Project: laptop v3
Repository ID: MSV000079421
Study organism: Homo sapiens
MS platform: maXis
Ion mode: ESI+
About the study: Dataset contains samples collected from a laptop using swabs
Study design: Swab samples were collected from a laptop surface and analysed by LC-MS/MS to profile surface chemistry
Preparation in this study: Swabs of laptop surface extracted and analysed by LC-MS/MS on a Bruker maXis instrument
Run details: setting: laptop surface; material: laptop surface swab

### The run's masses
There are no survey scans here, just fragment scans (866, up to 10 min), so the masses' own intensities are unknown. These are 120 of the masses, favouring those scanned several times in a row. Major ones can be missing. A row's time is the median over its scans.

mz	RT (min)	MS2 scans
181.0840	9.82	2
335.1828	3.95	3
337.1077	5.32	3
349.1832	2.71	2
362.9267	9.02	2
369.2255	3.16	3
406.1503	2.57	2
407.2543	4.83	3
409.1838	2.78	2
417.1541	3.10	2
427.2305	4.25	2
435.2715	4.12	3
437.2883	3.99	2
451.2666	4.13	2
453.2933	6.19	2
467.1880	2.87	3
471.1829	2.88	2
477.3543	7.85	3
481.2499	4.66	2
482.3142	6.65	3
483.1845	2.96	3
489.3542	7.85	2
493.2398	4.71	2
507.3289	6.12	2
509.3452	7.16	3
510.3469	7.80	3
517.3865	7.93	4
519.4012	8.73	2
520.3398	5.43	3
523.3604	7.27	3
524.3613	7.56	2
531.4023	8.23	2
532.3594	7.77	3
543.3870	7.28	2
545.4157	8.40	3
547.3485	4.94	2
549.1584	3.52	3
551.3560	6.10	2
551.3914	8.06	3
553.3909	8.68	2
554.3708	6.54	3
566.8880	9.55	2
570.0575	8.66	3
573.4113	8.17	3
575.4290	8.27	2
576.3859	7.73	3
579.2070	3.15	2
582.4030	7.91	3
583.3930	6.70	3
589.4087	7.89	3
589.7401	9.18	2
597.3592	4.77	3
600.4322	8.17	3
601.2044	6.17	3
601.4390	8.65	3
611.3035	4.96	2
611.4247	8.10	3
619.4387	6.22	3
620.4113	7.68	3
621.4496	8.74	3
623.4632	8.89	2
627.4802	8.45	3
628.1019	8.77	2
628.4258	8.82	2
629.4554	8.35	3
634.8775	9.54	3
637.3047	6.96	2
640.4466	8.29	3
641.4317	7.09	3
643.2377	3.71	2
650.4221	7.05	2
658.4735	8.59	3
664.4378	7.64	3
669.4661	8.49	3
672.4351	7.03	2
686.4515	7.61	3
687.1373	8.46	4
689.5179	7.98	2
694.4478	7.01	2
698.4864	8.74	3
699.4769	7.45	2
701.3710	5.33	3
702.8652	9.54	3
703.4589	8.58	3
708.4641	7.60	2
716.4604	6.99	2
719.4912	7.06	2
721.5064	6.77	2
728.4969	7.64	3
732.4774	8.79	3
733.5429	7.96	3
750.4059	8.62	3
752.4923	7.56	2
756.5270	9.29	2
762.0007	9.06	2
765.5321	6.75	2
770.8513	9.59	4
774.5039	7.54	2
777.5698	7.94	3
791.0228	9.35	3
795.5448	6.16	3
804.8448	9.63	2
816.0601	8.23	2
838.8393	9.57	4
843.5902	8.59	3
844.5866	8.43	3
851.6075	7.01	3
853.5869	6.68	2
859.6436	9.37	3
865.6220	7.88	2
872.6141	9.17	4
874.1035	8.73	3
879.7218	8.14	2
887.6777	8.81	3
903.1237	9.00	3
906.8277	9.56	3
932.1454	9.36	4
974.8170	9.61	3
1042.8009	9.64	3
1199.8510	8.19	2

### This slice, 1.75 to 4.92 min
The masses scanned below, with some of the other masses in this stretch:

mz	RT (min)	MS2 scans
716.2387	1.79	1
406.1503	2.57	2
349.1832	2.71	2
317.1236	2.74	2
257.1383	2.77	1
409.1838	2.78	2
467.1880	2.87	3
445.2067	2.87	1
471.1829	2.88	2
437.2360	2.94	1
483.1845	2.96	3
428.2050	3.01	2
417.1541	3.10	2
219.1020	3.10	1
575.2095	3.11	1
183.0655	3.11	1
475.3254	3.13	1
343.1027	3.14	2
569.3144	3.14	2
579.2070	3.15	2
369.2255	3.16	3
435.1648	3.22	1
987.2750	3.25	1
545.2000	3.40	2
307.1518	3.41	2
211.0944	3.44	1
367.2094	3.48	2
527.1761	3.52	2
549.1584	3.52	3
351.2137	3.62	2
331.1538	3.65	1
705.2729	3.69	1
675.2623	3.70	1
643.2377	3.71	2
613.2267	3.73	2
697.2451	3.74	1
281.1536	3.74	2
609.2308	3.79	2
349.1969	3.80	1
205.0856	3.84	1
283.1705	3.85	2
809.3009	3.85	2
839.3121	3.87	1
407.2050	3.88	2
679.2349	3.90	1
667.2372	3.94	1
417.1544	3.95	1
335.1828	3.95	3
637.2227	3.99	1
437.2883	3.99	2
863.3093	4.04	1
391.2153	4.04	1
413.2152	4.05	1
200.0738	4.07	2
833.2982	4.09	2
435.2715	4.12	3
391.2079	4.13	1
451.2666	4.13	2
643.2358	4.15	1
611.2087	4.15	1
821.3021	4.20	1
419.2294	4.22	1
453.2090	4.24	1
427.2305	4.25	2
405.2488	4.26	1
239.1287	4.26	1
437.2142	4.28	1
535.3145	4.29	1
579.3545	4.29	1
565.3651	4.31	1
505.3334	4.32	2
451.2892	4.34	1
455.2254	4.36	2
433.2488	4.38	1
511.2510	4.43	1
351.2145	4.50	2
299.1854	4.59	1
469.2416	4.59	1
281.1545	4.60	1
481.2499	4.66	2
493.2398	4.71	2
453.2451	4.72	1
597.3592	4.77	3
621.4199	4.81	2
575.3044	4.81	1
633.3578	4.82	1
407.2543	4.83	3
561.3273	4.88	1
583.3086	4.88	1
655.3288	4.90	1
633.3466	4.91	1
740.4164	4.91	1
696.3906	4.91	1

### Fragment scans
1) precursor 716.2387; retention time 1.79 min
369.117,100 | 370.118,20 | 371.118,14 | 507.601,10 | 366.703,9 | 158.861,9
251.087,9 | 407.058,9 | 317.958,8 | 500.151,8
Ion formula probably C31H42NO18+. Estimated probability 0.60.
Fragment ions:
- 369.117 C17H21O9+
- 371.118 C13H23O12+

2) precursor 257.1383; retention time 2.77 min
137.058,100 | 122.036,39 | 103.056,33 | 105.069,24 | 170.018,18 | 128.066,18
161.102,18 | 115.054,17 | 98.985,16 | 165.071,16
C13H21O5+; most likely C13H20O5 as [M+H]+. No structure assigned. Much of the strong signal is not assigned to this ion.

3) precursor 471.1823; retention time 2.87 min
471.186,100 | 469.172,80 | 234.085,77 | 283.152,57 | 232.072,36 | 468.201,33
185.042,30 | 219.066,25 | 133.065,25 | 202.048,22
Not annotated.

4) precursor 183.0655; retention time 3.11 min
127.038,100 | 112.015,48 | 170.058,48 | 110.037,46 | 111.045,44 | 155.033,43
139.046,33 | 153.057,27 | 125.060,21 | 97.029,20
C9H11O4+; most likely C9H10O4 as [M+H]+. No structure assigned. Estimated probability 0.82.
Fragment ions:
- 97.029 C5H5O2+ (C4H6O2 lost)
- 110.037 C6H6O2+•
- 112.015 C5H4O3+•
- 125.060 C7H9O2+ (C2H2O2 lost)
- 127.038 C6H7O3+ (C3H4O lost)
- 155.033 C7H7O4+ (C2H4 lost)
- 170.058 C8H10O4+•

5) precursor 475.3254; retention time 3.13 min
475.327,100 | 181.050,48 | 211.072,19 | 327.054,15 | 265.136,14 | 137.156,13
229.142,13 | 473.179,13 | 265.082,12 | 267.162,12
No confident match or formula.

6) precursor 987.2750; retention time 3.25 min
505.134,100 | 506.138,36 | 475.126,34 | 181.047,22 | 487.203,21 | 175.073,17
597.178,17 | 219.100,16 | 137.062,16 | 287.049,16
Ion formula probably C44H52NaO24+. Estimated probability 0.58.
Fragment ions:
- 175.073 C9H12NaO2+
- 181.047 C7H10NaO4+
- 219.100 C11H16NaO3+

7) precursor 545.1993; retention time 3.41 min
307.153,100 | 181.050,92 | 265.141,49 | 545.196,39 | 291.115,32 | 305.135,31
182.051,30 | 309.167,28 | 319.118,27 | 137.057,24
Ion formula probably C26H34NaO11+. A better scan would help confirm this. Estimated probability 0.79.
Fragment ions:
- 137.057 C6H10NaO2+
- 181.050 C9H9O4+
- 265.141 C13H22NaO4+
- 305.135 C15H22NaO5+
- 309.167 C15H26NaO5+
- 319.118 C17H19O6+
- 545.196 C26H34NaO11+ precursor

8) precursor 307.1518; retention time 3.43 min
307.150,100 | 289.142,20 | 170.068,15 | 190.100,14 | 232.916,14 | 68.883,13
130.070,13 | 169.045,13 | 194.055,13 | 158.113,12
Ion formula probably C15H24NaO5+. Much of the strong signal is not assigned to this ion.

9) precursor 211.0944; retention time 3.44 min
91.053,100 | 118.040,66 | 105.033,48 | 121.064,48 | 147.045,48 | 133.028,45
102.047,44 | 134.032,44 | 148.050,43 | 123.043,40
Not annotated.

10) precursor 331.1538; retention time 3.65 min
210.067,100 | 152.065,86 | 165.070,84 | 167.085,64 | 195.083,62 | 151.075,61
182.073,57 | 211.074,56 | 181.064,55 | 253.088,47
Ion formula probably C19H23O5+. A better scan would help confirm this.

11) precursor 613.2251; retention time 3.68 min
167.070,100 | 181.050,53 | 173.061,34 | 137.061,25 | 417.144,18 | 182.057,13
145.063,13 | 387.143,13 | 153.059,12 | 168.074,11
Ion formula probably C32H37O12+. This spectrum alone may not be enough to confirm it. Estimated probability 0.60.
Fragment ions:
- 137.061 C8H9O2+
- 167.070 C9H11O3+
- 173.061 C11H9O2+
- 181.050 C9H9O4+
- 182.057 C9H10O4+•
- 387.143 C21H23O7+

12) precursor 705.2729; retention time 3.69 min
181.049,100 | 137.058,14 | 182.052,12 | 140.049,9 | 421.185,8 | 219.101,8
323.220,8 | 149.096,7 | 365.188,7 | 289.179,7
C35H45O15+; most likely C35H44O15 as [M+H]+. No structure assigned. A better scan would help confirm this. Estimated probability 0.80.
Fragment ions:
- 149.096 C10H13O+
- 181.049 C9H9O4+
- 219.101 C13H15O3+
- 289.179 C18H25O3+
- 323.220 C19H31O4+
- 365.188 C27H25O+
- 421.185 C22H29O8+
Structure candidates for C35H44O15 [M+H]+, most likely first:
- COc1cc(CC(CO)C(CO)Cc2ccc(OC3OC(COC(=O)c4cc(OC)c(O)c(OC)c4)C(O)C(O)C3O)c(OC)c2)ccc1O (in silico) (13%)
- none of these (87%)

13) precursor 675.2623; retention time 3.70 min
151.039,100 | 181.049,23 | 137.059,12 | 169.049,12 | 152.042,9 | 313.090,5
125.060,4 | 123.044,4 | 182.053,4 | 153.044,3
Tentatively COc1cc(CC(CO)C(CO)Cc2ccc(OC3OC(COC(=O)c4ccc(O)c(OC)c4)C(O)C(O)C3O)c(OC)c2)ccc1O or a related isomer (C34H42O14, [M+H]+). Estimated probability 0.52.
Fragment ions:
- 125.060 C7H9O2+
- 137.059 C8H9O2+
- 151.039 C8H7O3+
- 169.049 C8H9O4+
- 181.049 C9H9O4+
- 313.090 C14H17O8+
Structure candidates for C34H42O14 [M+H]+, most likely first:
- COc1cc(CC(CO)C(CO)Cc2ccc(OC3OC(COC(=O)c4ccc(O)c(OC)c4)C(O)C(O)C3O)c(OC)c2)ccc1O (41%)
- none of these (59%)

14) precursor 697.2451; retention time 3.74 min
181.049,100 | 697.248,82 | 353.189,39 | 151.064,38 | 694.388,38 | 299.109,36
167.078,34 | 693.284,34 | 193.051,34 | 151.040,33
Comes out with scan 13, and the two masses fit one molecule, C34H42O14, as [M+H]+ there and [M+Na]+ here. That would make the ion C34H42NaO14+.

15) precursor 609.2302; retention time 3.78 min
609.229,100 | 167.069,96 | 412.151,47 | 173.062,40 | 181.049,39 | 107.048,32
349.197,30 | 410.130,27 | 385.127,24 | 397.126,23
Ion formula probably C31H38NaO11+. Estimated probability 0.60.
Fragment ions:
- 107.048 C7H7O+
- 167.069 C9H11O3+
- 181.049 C9H9O4+
- 349.197 C18H30NaO5+
- 609.229 C31H38NaO11+ precursor

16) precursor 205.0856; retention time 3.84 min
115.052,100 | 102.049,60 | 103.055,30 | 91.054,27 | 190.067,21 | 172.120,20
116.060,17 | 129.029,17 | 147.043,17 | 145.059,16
C12H13O3+; most likely C12H12O3 as [M+H]+. No structure assigned. Much of the strong signal is not assigned to this ion.

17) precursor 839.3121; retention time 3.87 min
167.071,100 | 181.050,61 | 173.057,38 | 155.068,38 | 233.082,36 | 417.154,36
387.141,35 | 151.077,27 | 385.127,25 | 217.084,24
Not annotated.

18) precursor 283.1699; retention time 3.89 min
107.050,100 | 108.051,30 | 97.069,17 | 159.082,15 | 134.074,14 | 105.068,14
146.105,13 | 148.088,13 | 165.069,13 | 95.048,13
Ion formula probably C19H23O2+. Much of the strong signal is not assigned to this ion.

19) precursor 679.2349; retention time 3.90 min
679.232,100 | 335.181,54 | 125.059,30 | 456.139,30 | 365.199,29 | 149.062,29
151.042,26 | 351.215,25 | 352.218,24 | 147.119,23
Ion formula probably C34H40NaO13+. Another ion of the same compound would help confirm this. Estimated probability 0.77.
Fragment ions:
- 125.059 C7H9O2+
- 335.181 C17H28NaO5+
- 679.232 C34H40NaO13+ precursor

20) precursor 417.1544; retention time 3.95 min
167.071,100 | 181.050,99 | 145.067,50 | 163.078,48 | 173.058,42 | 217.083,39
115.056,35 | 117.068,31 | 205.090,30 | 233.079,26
Ion formula probably C22H25O8+. A better scan would help confirm this. Much of the strong signal is not assigned to this ion.

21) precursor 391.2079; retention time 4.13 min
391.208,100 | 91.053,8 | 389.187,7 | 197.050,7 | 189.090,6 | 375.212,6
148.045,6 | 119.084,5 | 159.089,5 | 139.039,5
Ion formula probably C20H32NaO6+. A better scan would help confirm this.

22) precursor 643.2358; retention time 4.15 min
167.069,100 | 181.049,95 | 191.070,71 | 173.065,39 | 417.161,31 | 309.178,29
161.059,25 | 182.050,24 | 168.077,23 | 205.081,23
Ion formula probably C33H39O13+.

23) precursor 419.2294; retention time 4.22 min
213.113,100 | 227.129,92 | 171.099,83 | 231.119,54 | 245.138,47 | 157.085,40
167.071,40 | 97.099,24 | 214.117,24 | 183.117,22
No confident match or formula.

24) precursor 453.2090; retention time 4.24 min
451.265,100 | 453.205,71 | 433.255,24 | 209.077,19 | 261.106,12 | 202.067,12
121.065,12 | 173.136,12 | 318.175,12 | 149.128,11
By mass alone: 149.128 C6H17N2O2+.

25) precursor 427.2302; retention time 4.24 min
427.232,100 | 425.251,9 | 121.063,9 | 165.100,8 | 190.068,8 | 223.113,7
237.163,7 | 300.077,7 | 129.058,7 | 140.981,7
Ion formula C20H36NaO8+; adduct and structure open. Another ion of the same compound would help confirm this.

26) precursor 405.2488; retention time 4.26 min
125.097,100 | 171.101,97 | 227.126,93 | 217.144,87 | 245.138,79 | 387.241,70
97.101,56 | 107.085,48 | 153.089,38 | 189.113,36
Ion formula probably C20H37O8+.

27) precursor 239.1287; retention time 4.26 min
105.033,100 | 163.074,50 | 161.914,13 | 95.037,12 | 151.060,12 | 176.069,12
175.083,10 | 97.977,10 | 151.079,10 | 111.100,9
C13H19O4+; most likely C13H18O4 as [M+H]+. No structure assigned. Estimated probability 0.93. Class: Benzene and substituted derivatives. A better scan would help confirm this.
Fragment ions:
- 105.033 C7H5O+ (C6H14O3 lost)
- 163.074 C10H11O2+ (C3H8O2 lost)
Structure candidates for C13H18O4 [M+H]+, most likely first:
- 1-(2-hydroxypropoxy)propan-2-yl benzoate, CC(O)COCC(C)OC(=O)c1ccccc1 (11%)
- 3-(3-hydroxypropoxy)propyl benzoate, O=C(OCCCOCCCO)c1ccccc1 (8%)
- 2-(2-hydroxypropoxy)propyl benzoate, CC(O)COC(C)COC(=O)c1ccccc1 (7%)
- 1-(1-hydroxypropan-2-yloxy)propan-2-yl benzoate, CC(CO)OCC(C)OC(=O)c1ccccc1 (5%)
- 2-(1-hydroxypropan-2-yloxy)propyl benzoate, CC(CO)OC(C)COC(=O)c1ccccc1 (4%)
- none of these (65%)

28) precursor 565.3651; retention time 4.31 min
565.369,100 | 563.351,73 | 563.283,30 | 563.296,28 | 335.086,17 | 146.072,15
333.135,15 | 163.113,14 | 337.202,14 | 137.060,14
By mass alone: 163.113 C11H15O+.

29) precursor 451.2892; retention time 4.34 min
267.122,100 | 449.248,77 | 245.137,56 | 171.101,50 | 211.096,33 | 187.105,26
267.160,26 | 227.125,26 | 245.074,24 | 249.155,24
Unknown.

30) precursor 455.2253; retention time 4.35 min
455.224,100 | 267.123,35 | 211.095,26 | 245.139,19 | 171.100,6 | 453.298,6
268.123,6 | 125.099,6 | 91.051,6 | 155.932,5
Ion formula probably C21H36NaO9+.

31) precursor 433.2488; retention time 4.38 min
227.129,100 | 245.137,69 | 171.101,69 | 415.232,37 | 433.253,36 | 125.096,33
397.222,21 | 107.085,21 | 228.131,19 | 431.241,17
By mass alone: 107.085 C8H11+.

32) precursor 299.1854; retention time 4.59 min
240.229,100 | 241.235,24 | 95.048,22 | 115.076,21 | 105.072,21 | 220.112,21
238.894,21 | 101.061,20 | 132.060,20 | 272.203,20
Ion formula probably C16H27O5+. Much of the strong signal is not assigned to this ion.

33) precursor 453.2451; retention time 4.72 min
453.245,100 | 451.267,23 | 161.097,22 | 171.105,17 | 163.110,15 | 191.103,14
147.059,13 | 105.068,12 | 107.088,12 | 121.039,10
Ion formula probably C22H38NaO8+. This spectrum alone may not be enough to confirm it.

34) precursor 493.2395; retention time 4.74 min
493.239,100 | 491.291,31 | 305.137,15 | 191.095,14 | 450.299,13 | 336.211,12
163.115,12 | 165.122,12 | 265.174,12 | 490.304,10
By mass alone: 165.122 C6H17N2O3+.

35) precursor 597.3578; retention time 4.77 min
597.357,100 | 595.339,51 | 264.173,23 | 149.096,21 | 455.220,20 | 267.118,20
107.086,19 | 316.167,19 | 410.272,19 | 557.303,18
By mass alone: 107.086 C8H11+.

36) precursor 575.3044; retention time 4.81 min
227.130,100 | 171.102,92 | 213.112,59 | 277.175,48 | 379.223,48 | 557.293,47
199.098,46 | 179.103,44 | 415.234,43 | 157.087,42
Ion formula probably C28H47O12+. A better scan would help confirm this.

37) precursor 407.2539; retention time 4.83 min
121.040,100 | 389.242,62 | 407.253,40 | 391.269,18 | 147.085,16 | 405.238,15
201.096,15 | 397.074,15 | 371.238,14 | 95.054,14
Ion formula probably C22H35N2O5+. Estimated probability 0.63.
Fragment ions:
- 121.040 C6H5N2O+
- 389.242 C22H33N2O4+ (H2O lost)
- 407.253 C22H35N2O5+ precursor

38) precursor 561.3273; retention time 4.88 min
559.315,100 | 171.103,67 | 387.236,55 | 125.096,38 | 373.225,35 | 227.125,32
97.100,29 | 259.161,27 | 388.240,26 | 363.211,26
Ion formula probably C28H49O11+. A better scan would help confirm this.

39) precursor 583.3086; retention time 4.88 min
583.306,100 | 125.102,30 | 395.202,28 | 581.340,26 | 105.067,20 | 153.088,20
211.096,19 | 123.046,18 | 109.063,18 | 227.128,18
Ion formula probably C28H48NaO11+. Another ion of the same compound would help confirm this.

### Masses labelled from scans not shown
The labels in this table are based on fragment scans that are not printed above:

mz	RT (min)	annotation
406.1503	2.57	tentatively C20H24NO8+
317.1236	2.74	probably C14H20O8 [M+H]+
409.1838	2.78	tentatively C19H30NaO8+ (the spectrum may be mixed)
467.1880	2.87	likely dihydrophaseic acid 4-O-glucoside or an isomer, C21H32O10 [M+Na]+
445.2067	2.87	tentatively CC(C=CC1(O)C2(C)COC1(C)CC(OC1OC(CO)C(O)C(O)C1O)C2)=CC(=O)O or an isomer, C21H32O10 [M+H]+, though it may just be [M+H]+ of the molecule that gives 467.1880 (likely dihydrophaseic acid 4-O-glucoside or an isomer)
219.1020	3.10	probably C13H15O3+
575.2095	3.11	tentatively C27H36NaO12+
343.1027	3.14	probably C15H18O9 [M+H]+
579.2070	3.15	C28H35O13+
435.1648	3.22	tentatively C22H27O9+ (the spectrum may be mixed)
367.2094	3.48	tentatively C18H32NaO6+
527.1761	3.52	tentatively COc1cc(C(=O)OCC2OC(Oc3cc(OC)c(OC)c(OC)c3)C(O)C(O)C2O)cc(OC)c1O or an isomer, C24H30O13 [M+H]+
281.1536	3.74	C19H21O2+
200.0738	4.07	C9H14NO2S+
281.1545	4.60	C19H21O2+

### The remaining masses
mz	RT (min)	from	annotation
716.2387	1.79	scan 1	tentatively C31H42NO18+
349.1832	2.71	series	probably a PEG-type polymer or detergent, in a series with steps of C2H4O
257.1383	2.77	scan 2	probably C13H20O5 [M+H]+ (the spectrum may be mixed)
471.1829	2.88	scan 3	not assigned
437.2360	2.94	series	probably a PEG-type polymer or detergent, in a series with steps of C2H4O
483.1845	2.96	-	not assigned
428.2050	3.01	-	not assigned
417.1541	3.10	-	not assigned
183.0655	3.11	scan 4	probably C9H10O4 [M+H]+
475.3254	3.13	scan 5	not assigned
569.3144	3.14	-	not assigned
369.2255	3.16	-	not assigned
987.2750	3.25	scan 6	tentatively C44H52NaO24+
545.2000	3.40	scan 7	tentatively C26H34NaO11+
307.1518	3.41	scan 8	tentatively C15H24NaO5+ (the spectrum may be mixed)
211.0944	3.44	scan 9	not assigned
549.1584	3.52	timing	probably [M+Na]+ of the molecule that gives 527.1761 (C24H30O13)
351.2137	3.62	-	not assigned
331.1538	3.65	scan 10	tentatively C19H23O5+
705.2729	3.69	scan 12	probably C35H44O15 [M+H]+
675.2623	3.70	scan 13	tentatively COc1cc(CC(CO)C(CO)Cc2ccc(OC3OC(COC(=O)c4ccc(O)c(OC)c4)C(O)C(O)C3O)c(OC)c2)ccc1O or an isomer, C34H42O14 [M+H]+
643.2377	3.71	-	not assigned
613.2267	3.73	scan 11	tentatively C32H37O12+
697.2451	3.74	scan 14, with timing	probably [M+Na]+ of the molecule that gives 675.2623 (C34H42O14)
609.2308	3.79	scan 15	tentatively C31H38NaO11+
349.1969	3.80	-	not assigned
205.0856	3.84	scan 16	probably C12H12O3 [M+H]+ (the spectrum may be mixed)
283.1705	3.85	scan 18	tentatively C19H23O2+ (the spectrum may be mixed)
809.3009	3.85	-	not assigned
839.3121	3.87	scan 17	not assigned
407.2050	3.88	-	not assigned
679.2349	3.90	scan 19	tentatively C34H40NaO13+
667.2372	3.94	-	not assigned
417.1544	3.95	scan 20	tentatively C22H25O8+ (the spectrum may be mixed)
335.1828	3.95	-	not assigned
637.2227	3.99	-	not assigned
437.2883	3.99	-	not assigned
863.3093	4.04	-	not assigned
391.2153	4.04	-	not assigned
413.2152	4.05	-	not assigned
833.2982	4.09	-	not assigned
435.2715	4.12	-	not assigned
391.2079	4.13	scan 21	tentatively C20H32NaO6+
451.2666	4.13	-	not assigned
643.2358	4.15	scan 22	tentatively C33H39O13+
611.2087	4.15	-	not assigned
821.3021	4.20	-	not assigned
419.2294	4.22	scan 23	not assigned
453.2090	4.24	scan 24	not assigned
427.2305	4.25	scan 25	probably C20H36NaO8+
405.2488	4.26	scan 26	tentatively C20H37O8+
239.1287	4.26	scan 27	probably C13H18O4 [M+H]+
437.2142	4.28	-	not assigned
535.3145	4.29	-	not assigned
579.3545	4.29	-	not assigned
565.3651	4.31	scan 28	not assigned
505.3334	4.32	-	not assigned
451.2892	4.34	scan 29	not assigned
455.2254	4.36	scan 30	tentatively C21H36NaO9+
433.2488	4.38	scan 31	not assigned
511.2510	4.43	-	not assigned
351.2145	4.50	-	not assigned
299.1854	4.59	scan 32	tentatively C16H27O5+ (the spectrum may be mixed)
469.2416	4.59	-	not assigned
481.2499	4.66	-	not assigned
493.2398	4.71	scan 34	not assigned
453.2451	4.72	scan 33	tentatively C22H38NaO8+
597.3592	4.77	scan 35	not assigned
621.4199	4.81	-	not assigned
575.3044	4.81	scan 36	tentatively C28H47O12+
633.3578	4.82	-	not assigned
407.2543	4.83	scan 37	tentatively C22H35N2O5+
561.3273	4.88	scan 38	tentatively C28H49O11+
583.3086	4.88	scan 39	tentatively C28H48NaO11+
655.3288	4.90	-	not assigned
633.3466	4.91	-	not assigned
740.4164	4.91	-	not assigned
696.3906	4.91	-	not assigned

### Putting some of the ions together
- At 3.52 min, 2 masses probably come from one molecule, tentatively COc1cc(C(=O)OCC2OC(Oc3cc(OC)c(OC)c(OC)c3)C(O)C(O)C2O)cc(OC)c1O or an isomer (C24H30O13): 527.1761 [M+H]+ and 549.1584 [M+Na]+.
- At 3.70 min, 2 masses probably come from one molecule, tentatively COc1cc(CC(CO)C(CO)Cc2ccc(OC3OC(COC(=O)c4ccc(O)c(OC)c4)C(O)C(O)C3O)c(OC)c2)ccc1O or an isomer (C34H42O14): 675.2623 [M+H]+ and 697.2451 [M+Na]+.